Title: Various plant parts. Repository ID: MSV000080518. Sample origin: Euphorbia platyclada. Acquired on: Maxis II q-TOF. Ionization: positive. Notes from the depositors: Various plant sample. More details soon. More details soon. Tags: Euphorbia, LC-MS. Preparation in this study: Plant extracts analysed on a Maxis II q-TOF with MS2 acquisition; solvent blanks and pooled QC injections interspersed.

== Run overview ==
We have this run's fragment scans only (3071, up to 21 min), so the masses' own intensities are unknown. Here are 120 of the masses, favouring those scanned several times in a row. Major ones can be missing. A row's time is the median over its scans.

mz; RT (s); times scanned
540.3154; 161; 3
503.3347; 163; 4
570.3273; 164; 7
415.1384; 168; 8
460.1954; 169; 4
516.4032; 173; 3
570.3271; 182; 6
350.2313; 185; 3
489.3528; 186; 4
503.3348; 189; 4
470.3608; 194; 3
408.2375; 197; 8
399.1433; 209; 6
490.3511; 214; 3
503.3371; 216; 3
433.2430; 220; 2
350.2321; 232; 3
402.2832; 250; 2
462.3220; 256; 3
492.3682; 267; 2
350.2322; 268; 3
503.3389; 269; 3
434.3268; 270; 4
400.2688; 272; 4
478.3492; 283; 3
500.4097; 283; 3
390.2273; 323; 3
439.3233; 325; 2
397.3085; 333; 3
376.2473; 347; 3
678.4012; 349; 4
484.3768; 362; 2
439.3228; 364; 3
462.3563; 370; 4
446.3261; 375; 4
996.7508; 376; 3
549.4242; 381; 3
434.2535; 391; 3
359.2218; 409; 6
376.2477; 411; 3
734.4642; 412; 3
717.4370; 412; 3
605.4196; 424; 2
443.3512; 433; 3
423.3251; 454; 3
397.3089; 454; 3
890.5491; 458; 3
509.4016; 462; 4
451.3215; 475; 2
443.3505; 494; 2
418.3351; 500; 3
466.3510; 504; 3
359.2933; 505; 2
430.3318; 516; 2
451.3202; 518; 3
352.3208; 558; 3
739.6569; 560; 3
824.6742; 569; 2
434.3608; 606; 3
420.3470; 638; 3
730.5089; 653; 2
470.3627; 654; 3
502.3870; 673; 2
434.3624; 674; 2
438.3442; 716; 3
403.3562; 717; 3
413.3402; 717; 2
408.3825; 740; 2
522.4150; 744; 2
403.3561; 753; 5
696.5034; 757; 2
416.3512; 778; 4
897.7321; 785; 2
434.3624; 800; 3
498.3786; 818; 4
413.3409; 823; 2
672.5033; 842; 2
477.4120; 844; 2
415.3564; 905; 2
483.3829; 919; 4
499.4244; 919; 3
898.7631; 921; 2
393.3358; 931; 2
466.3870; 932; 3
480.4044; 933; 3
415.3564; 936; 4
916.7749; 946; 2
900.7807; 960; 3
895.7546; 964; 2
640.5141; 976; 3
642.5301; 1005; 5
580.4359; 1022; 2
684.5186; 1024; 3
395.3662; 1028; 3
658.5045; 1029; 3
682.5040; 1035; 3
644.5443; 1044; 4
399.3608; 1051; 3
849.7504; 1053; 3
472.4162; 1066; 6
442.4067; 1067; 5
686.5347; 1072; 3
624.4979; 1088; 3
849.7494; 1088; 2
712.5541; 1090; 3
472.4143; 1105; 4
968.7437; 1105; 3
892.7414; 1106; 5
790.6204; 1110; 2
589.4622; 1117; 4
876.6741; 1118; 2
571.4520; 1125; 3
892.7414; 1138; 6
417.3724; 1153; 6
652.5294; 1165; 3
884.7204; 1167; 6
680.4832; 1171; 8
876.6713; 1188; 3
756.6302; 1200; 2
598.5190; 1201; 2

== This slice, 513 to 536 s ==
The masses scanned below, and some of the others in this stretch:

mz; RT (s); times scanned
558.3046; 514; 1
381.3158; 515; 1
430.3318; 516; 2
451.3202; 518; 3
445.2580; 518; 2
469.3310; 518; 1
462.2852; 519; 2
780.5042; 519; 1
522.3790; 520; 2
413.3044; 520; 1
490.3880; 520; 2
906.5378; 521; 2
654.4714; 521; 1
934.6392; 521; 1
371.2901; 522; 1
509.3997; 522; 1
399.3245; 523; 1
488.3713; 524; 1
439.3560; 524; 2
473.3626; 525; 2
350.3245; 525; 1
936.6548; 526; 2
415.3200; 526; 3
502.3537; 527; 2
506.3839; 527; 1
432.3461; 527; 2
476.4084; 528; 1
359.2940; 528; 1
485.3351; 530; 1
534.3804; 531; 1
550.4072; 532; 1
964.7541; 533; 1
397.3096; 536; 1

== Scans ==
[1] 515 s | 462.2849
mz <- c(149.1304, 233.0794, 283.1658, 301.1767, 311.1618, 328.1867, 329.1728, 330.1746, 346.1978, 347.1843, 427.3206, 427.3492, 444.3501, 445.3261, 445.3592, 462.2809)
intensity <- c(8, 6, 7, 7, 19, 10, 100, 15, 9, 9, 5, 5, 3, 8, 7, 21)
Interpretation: Tentative composition C26H40NO6+.
Assigned peaks: m/z 233.0794 C13H13O4+; m/z 283.1658 C19H23O2+; m/z 301.1767 C19H25O3+; m/z 329.1728 C20H25O4+; m/z 346.1978 C20H28NO4+; m/z 347.1843 C20H27O5+; m/z 462.2809 C26H40NO6+ (precursor)

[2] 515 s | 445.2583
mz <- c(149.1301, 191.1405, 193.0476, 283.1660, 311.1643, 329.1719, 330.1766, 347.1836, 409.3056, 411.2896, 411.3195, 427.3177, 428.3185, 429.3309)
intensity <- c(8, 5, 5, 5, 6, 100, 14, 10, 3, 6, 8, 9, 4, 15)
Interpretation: Ion formula C26H37O6+; adduct and structure open. A better scan would help confirm this.
Assigned peaks: m/z 191.1405 C13H19O+; m/z 193.0476 C10H9O4+; m/z 283.1660 C19H23O2+; m/z 311.1643 C20H23O3+; m/z 329.1719 C20H25O4+; m/z 347.1836 C20H27O5+

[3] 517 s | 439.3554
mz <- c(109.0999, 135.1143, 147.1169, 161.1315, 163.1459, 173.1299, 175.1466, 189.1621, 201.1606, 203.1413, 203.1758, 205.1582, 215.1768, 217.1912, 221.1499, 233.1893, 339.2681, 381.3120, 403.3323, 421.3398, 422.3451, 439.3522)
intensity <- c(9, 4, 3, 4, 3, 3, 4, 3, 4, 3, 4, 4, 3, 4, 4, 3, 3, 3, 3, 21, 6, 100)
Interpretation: Ion formula C30H47O2+; adduct and structure open.
Assigned peaks: m/z 109.0999 C8H13+; m/z 147.1169 C11H15+; m/z 163.1459 C12H19+; m/z 175.1466 C13H19+; m/z 203.1413 C14H19O+; m/z 205.1582 C14H21O+; m/z 215.1768 C16H23+; m/z 233.1893 C16H25O+; m/z 339.2681 C24H35O+; m/z 381.3120 C27H41O+; m/z 403.3323 C30H43+; m/z 439.3522 C30H47O2+ (precursor)

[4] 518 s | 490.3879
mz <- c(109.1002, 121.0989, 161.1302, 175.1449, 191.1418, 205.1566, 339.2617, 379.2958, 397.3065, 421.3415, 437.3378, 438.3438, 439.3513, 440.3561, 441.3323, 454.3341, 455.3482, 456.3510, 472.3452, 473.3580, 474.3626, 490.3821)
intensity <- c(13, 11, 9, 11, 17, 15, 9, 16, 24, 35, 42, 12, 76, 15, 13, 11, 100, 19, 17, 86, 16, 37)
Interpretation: C30H52NO4+; most likely C30H48O4 as [M+NH4]+. No structure assigned.
Assigned peaks: m/z 109.1002 C8H13+; m/z 191.1418 C13H19O+; m/z 205.1566 C14H21O+; m/z 379.2958 C27H39O+; m/z 397.3065 C27H41O2+; m/z 437.3378 C30H45O2+; m/z 441.3323 C29H45O3+; m/z 455.3482 C30H47O3+; m/z 473.3580 C30H49O4+

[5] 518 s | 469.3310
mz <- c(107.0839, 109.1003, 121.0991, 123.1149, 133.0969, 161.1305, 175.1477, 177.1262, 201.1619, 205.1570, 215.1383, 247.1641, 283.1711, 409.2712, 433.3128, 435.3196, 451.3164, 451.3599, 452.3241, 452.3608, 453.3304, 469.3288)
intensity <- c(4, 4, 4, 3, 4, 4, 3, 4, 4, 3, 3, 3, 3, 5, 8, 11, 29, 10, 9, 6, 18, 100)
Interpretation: Ion formula C30H45O4+; adduct and structure open.
Assigned peaks: m/z 107.0839 C8H11+; m/z 109.1003 C8H13+; m/z 123.1149 C9H15+; m/z 175.1477 C13H19+; m/z 177.1262 C12H17O+; m/z 201.1619 C15H21+; m/z 205.1570 C14H21O+; m/z 283.1711 C19H23O2+; m/z 409.2712 C27H37O3+; m/z 433.3128 C30H41O2+; m/z 451.3164 C30H43O3+; m/z 469.3288 C30H45O4+ (precursor)

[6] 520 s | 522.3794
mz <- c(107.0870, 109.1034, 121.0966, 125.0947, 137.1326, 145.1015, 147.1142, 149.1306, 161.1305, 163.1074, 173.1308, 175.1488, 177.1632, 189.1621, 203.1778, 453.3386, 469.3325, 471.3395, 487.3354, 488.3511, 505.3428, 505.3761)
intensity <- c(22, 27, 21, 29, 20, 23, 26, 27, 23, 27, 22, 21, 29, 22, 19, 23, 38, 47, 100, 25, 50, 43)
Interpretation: By mass alone: 107.0870 C8H11+.

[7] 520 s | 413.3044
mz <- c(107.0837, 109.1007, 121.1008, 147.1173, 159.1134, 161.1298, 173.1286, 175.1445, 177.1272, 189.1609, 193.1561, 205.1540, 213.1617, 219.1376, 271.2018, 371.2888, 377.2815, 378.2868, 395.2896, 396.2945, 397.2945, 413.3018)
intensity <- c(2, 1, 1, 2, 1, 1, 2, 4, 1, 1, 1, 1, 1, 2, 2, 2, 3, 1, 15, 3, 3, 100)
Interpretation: Ion formula C27H41O3+; adduct and structure open.
Assigned peaks: m/z 107.0837 C8H11+; m/z 109.1007 C8H13+; m/z 147.1173 C11H15+; m/z 177.1272 C12H17O+; m/z 193.1561 C13H21O+; m/z 213.1617 C16H21+; m/z 219.1376 C14H19O2+; m/z 271.2018 C19H27O+; m/z 377.2815 C27H37O+; m/z 395.2896 C27H39O2+; m/z 413.3018 C27H41O3+ (precursor)

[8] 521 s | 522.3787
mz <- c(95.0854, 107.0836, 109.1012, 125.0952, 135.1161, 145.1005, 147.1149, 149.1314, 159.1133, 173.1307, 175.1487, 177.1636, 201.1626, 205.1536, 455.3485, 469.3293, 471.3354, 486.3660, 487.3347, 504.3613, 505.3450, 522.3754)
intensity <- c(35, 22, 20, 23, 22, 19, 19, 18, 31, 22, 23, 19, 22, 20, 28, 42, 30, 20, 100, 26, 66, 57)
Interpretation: Tentative composition C30H52NO6+.
Assigned peaks: m/z 95.0854 C7H11+; m/z 107.0836 C8H11+; m/z 109.1012 C8H13+; m/z 125.0952 C8H13O+; m/z 135.1161 C10H15+; m/z 145.1005 C11H13+; m/z 147.1149 C11H15+; m/z 173.1307 C13H17+; m/z 175.1487 C13H19+; m/z 201.1626 C15H21+; m/z 469.3293 C30H45O4+; m/z 504.3613 C30H50NO5+; m/z 522.3754 C30H52NO6+ (precursor)

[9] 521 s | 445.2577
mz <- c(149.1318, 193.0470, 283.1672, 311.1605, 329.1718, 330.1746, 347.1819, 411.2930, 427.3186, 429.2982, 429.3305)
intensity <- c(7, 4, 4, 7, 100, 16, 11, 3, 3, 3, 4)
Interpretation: C26H37O6+; most likely C26H36O6 as [M+H]+. No structure assigned. A better scan would help confirm this.
Assigned peaks: m/z 311.1605 C20H23O3+; m/z 329.1718 C20H25O4+; m/z 347.1819 C20H27O5+

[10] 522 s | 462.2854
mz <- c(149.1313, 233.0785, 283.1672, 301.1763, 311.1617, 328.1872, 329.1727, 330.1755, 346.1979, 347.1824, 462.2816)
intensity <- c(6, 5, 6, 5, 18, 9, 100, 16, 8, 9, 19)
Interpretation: Elutes with scan 9, and the two masses fit one molecule, C26H36O6, as [M+H]+ there and [M+NH4]+ here. So this ion is probably C26H40NO6+.
Assigned peaks: m/z 233.0785 C13H13O4+; m/z 283.1672 C19H23O2+; m/z 301.1763 C19H25O3+; m/z 329.1727 C20H25O4+; m/z 346.1979 C20H28NO4+; m/z 347.1824 C20H27O5+; m/z 462.2816 C26H40NO6+ (precursor)

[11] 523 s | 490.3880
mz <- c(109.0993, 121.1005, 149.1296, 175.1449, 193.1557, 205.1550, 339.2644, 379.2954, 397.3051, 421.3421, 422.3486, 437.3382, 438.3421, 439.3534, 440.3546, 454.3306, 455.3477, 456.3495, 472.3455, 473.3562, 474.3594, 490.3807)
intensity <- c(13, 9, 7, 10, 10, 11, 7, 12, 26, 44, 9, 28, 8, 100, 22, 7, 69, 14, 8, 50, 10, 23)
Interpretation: C30H52NO4+; most likely C30H48O4 as [M+NH4]+. No structure assigned.
Assigned peaks: m/z 109.0993 C8H13+; m/z 379.2954 C27H39O+; m/z 397.3051 C27H41O2+; m/z 437.3382 C30H45O2+; m/z 455.3477 C30H47O3+; m/z 473.3562 C30H49O4+

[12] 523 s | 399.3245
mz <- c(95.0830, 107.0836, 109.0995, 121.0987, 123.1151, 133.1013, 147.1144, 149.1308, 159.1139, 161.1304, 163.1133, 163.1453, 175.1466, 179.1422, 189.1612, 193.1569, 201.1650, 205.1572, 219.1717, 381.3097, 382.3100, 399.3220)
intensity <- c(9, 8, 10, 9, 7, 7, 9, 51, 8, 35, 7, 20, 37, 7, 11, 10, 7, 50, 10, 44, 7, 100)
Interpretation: C27H43O2+; most likely C27H42O2 as [M+H]+. No structure assigned.
Assigned peaks: m/z 107.0836 C8H11+; m/z 109.0995 C8H13+; m/z 123.1151 C9H15+; m/z 163.1133 C11H15O+; m/z 175.1466 C13H19+; m/z 179.1422 C12H19O+; m/z 193.1569 C13H21O+; m/z 201.1650 C15H21+; m/z 205.1572 C14H21O+; m/z 219.1717 C15H23O+; m/z 399.3220 C27H43O2+ (precursor)

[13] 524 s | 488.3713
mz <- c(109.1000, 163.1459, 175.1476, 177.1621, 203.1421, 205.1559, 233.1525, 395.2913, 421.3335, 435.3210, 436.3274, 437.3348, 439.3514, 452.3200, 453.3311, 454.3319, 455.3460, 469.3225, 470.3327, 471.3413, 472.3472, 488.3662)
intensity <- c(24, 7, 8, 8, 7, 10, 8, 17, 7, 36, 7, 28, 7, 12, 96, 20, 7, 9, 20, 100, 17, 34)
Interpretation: C30H50NO4+; most likely C30H46O4 as [M+NH4]+. No structure assigned.
Assigned peaks: m/z 109.1000 C8H13+; m/z 163.1459 C12H19+; m/z 175.1476 C13H19+; m/z 203.1421 C14H19O+; m/z 205.1559 C14H21O+; m/z 233.1525 C15H21O2+; m/z 395.2913 C27H39O2+; m/z 435.3210 C30H43O2+; m/z 453.3311 C30H45O3+; m/z 471.3413 C30H47O4+

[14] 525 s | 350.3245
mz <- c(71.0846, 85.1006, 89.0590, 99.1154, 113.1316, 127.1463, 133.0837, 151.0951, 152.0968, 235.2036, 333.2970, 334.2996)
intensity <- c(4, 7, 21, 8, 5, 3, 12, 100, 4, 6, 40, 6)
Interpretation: Tentatively 2-[2-(2-tridecoxyethoxy)ethoxy]ethanol, CCCCCCCCCCCCCOCCOCCOCCO or a related isomer (C19H40O4, [M+NH4]+). Class: Organooxygen compounds.
Candidates for C19H40O4 [M+NH4]+, with the chance of each: 2-[2-(2-tridecoxyethoxy)ethoxy]ethanol, CCCCCCCCCCCCCOCCOCCOCCO: 41%; other: 59%
Assigned peaks: m/z 71.0846 C5H11+; m/z 85.1006 C6H13+; m/z 99.1154 C7H15+; m/z 113.1316 C8H17+; m/z 151.0951 C6H15O4+; m/z 333.2970 C19H41O4+

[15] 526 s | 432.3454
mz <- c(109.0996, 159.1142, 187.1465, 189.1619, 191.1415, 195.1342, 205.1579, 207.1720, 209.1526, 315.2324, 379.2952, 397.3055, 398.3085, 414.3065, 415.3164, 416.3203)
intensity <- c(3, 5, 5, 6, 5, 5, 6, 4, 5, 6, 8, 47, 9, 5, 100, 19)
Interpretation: C27H46NO3+; most likely C27H42O3 as [M+NH4]+. No structure assigned. Class: Steroids and steroid derivatives.
Assigned peaks: m/z 187.1465 C14H19+; m/z 191.1415 C13H19O+; m/z 205.1579 C14H21O+; m/z 209.1526 C13H21O2+; m/z 315.2324 C21H31O2+; m/z 379.2952 C27H39O+; m/z 397.3055 C27H41O2+; m/z 415.3164 C27H43O3+

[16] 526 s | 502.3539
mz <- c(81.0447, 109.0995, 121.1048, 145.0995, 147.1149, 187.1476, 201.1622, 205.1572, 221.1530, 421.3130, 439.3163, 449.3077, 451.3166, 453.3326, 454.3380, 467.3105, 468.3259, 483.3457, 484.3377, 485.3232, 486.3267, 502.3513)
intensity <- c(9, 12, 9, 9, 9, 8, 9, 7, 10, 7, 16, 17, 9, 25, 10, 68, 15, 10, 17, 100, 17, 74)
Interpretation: C30H48NO5+; most likely C30H44O5 as [M+NH4]+. No structure assigned.
Assigned peaks: m/z 109.0995 C8H13+; m/z 145.0995 C11H13+; m/z 147.1149 C11H15+; m/z 187.1476 C14H19+; m/z 201.1622 C15H21+; m/z 205.1572 C14H21O+; m/z 221.1530 C14H21O2+; m/z 421.3130 C29H41O2+; m/z 439.3163 C29H43O3+; m/z 449.3077 C30H41O3+; m/z 467.3105 C30H43O4+; m/z 484.3377 C30H46NO4+; m/z 485.3232 C30H45O5+; m/z 502.3513 C30H48NO5+ (precursor)

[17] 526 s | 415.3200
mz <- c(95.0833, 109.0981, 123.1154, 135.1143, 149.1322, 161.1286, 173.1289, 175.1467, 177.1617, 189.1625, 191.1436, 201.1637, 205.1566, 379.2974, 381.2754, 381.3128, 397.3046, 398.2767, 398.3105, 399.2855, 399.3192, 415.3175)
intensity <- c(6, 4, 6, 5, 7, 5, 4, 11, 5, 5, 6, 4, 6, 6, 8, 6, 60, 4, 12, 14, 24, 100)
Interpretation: Ion formula C27H43O3+; adduct and structure open.
Assigned peaks: m/z 123.1154 C9H15+; m/z 175.1467 C13H19+; m/z 191.1436 C13H19O+; m/z 201.1637 C15H21+; m/z 205.1566 C14H21O+; m/z 379.2974 C27H39O+; m/z 381.2754 C26H37O2+; m/z 397.3046 C27H41O2+; m/z 399.2855 C26H39O3+; m/z 415.3175 C27H43O3+ (precursor)

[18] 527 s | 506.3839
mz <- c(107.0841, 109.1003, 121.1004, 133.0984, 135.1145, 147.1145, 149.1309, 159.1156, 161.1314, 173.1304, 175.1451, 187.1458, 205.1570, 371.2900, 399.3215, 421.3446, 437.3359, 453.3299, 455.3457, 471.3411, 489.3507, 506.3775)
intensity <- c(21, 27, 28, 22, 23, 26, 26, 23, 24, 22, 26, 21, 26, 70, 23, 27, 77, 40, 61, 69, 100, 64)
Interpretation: Tentative composition C30H52NO5+.
Assigned peaks: m/z 107.0841 C8H11+; m/z 109.1003 C8H13+; m/z 159.1156 C12H15+; m/z 173.1304 C13H17+; m/z 187.1458 C14H19+; m/z 205.1570 C14H21O+; m/z 371.2900 C25H39O2+; m/z 399.3215 C27H43O2+; m/z 471.3411 C30H47O4+; m/z 489.3507 C30H49O5+; m/z 506.3775 C30H52NO5+ (precursor)

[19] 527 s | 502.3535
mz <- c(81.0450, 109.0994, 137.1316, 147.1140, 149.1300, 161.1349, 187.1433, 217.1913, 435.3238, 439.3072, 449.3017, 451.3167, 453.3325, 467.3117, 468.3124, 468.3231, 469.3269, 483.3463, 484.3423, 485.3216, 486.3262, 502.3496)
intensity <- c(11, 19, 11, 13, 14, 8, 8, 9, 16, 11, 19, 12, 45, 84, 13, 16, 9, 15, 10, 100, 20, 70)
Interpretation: Tentative composition C30H48NO5+. A better scan would help confirm this.
Assigned peaks: m/z 109.0994 C8H13+; m/z 449.3017 C30H41O3+; m/z 467.3117 C30H43O4+; m/z 484.3423 C30H46NO4+; m/z 485.3216 C30H45O5+; m/z 502.3496 C30H48NO5+ (precursor)

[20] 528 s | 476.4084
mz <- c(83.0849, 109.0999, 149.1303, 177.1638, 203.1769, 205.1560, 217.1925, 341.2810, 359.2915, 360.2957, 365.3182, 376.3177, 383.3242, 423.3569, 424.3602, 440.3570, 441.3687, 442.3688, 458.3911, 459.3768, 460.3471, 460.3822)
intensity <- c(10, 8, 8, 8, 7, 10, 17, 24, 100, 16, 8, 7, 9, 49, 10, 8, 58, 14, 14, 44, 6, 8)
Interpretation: C30H54NO3+; most likely C30H50O3 as [M+NH4]+. No structure assigned.
Assigned peaks: m/z 83.0849 C6H11+; m/z 109.0999 C8H13+; m/z 205.1560 C14H21O+; m/z 359.2915 C24H39O2+; m/z 365.3182 C27H41+; m/z 376.3177 C24H42NO2+; m/z 423.3569 C30H47O+; m/z 441.3687 C30H49O2+; m/z 442.3688 C29H48NO2+; m/z 459.3768 C30H51O3+

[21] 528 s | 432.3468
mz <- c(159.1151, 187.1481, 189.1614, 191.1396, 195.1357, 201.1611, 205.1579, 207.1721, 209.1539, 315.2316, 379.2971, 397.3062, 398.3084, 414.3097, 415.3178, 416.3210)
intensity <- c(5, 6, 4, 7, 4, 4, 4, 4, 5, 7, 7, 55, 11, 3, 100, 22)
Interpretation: Ion formula C27H46NO3+; adduct and structure open. Class: Steroids and steroid derivatives.
Assigned peaks: m/z 159.1151 C12H15+; m/z 187.1481 C14H19+; m/z 195.1357 C12H19O2+; m/z 205.1579 C14H21O+; m/z 209.1539 C13H21O2+; m/z 315.2316 C21H31O2+; m/z 379.2971 C27H39O+; m/z 397.3062 C27H41O2+; m/z 415.3178 C27H43O3+

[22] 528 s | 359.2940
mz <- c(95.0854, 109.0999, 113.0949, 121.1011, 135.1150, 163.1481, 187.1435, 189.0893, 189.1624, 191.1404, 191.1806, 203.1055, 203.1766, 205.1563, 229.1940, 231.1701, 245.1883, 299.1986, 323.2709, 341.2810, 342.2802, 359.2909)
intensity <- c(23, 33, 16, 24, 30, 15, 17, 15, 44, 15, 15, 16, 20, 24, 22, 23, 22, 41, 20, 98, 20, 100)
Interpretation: Ion formula C24H39O2+; adduct and structure open.
Assigned peaks: m/z 95.0854 C7H11+; m/z 109.0999 C8H13+; m/z 113.0949 C7H13O+; m/z 135.1150 C10H15+; m/z 163.1481 C12H19+; m/z 189.0893 C12H13O2+; m/z 191.1404 C13H19O+; m/z 203.1055 C13H15O2+; m/z 205.1563 C14H21O+; m/z 229.1940 C17H25+; m/z 245.1883 C17H25O+; m/z 323.2709 C24H35+; m/z 341.2810 C24H37O+; m/z 359.2909 C24H39O2+ (precursor)

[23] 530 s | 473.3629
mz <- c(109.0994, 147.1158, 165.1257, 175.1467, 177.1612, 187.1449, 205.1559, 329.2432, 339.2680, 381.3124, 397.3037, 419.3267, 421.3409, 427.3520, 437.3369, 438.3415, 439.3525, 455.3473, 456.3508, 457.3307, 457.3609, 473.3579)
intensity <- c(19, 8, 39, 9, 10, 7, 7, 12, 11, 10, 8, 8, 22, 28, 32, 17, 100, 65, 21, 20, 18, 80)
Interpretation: Ion formula C30H49O4+; adduct and structure open. A better scan would help confirm this.
Assigned peaks: m/z 109.0994 C8H13+; m/z 147.1158 C11H15+; m/z 165.1257 C11H17O+; m/z 175.1467 C13H19+; m/z 205.1559 C14H21O+; m/z 329.2432 C22H33O2+; m/z 339.2680 C24H35O+; m/z 381.3124 C27H41O+; m/z 419.3267 C30H43O+; m/z 427.3520 C29H47O2+; m/z 437.3369 C30H45O2+; m/z 455.3473 C30H47O3+; m/z 457.3307 C29H45O4+; m/z 473.3579 C30H49O4+ (precursor)

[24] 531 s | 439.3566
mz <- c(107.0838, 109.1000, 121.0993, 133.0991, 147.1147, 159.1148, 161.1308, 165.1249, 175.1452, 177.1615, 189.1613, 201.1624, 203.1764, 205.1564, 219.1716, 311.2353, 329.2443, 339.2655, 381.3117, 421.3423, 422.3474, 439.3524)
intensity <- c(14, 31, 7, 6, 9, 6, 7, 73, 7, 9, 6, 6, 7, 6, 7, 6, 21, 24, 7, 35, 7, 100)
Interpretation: Ion formula C30H47O2+; adduct and structure open.
Assigned peaks: m/z 107.0838 C8H11+; m/z 109.1000 C8H13+; m/z 147.1147 C11H15+; m/z 159.1148 C12H15+; m/z 201.1624 C15H21+; m/z 205.1564 C14H21O+; m/z 219.1716 C15H23O+; m/z 311.2353 C22H31O+; m/z 329.2443 C22H33O2+; m/z 339.2655 C24H35O+; m/z 381.3117 C27H41O+; m/z 421.3423 C30H45O+; m/z 439.3524 C30H47O2+ (precursor)

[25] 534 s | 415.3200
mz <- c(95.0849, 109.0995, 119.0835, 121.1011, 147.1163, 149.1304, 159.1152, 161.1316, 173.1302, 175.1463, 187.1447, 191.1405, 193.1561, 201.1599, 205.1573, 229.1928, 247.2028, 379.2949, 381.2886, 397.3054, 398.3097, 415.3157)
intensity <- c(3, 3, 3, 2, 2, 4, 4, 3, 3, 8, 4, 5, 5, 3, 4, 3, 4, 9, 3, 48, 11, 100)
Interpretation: Ion formula C27H43O3+; adduct and structure open.
Assigned peaks: m/z 95.0849 C7H11+; m/z 109.0995 C8H13+; m/z 119.0835 C9H11+; m/z 147.1163 C11H15+; m/z 159.1152 C12H15+; m/z 173.1302 C13H17+; m/z 175.1463 C13H19+; m/z 191.1405 C13H19O+; m/z 193.1561 C13H21O+; m/z 205.1573 C14H21O+; m/z 229.1928 C17H25+; m/z 247.2028 C17H27O+; m/z 379.2949 C27H39O+; m/z 397.3054 C27H41O2+; m/z 415.3157 C27H43O3+ (precursor)

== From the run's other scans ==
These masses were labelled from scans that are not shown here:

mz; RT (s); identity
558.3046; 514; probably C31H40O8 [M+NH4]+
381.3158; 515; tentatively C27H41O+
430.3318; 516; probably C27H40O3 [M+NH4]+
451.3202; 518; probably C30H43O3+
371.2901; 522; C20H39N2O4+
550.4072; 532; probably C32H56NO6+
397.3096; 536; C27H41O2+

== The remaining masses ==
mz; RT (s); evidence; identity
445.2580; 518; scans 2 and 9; probably C26H36O6 [M+H]+
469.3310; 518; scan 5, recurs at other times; C30H45O4+ (perhaps background, or a peak's tail)
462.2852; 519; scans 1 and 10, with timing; probably [M+NH4]+ of the molecule that gives 445.2580 (C26H36O6)
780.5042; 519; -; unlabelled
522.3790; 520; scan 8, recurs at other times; tentatively C30H52NO6+ (perhaps background, or a peak's tail)
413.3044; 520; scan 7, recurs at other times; C27H41O3+ (perhaps background, or a peak's tail)
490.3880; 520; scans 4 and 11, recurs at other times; probably C30H48O4 [M+NH4]+ (perhaps background, or a peak's tail)
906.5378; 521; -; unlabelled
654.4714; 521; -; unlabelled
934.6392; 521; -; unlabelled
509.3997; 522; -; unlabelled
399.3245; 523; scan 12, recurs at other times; probably C27H42O2 [M+H]+ (perhaps background, or a peak's tail)
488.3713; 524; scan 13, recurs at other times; probably C30H46O4 [M+NH4]+ (perhaps background, or a peak's tail)
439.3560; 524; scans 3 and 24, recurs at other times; C30H47O2+ (perhaps background, or a peak's tail)
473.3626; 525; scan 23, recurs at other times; probably C30H49O4+ (perhaps background, or a peak's tail)
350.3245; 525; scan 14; tentatively 2-[2-(2-tridecoxyethoxy)ethoxy]ethanol or an isomer, C19H40O4 [M+NH4]+, usually a lab contaminant
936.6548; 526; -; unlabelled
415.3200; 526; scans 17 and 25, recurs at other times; C27H43O3+ (perhaps background, or a peak's tail)
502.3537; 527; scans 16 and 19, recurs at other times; probably C30H44O5 [M+NH4]+ (perhaps background, or a peak's tail)
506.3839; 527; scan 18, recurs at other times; tentatively C30H52NO5+ (perhaps background, or a peak's tail)
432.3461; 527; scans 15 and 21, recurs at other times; probably C27H42O3 [M+NH4]+ (perhaps background, or a peak's tail)
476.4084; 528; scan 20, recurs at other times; probably C30H50O3 [M+NH4]+ (perhaps background, or a peak's tail)
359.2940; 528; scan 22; C24H39O2+
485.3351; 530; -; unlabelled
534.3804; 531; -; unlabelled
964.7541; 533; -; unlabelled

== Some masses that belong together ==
- At 518 s, 2 masses probably come from one molecule, C26H36O6: 445.2580 [M+H]+ and 462.2852 [M+NH4]+.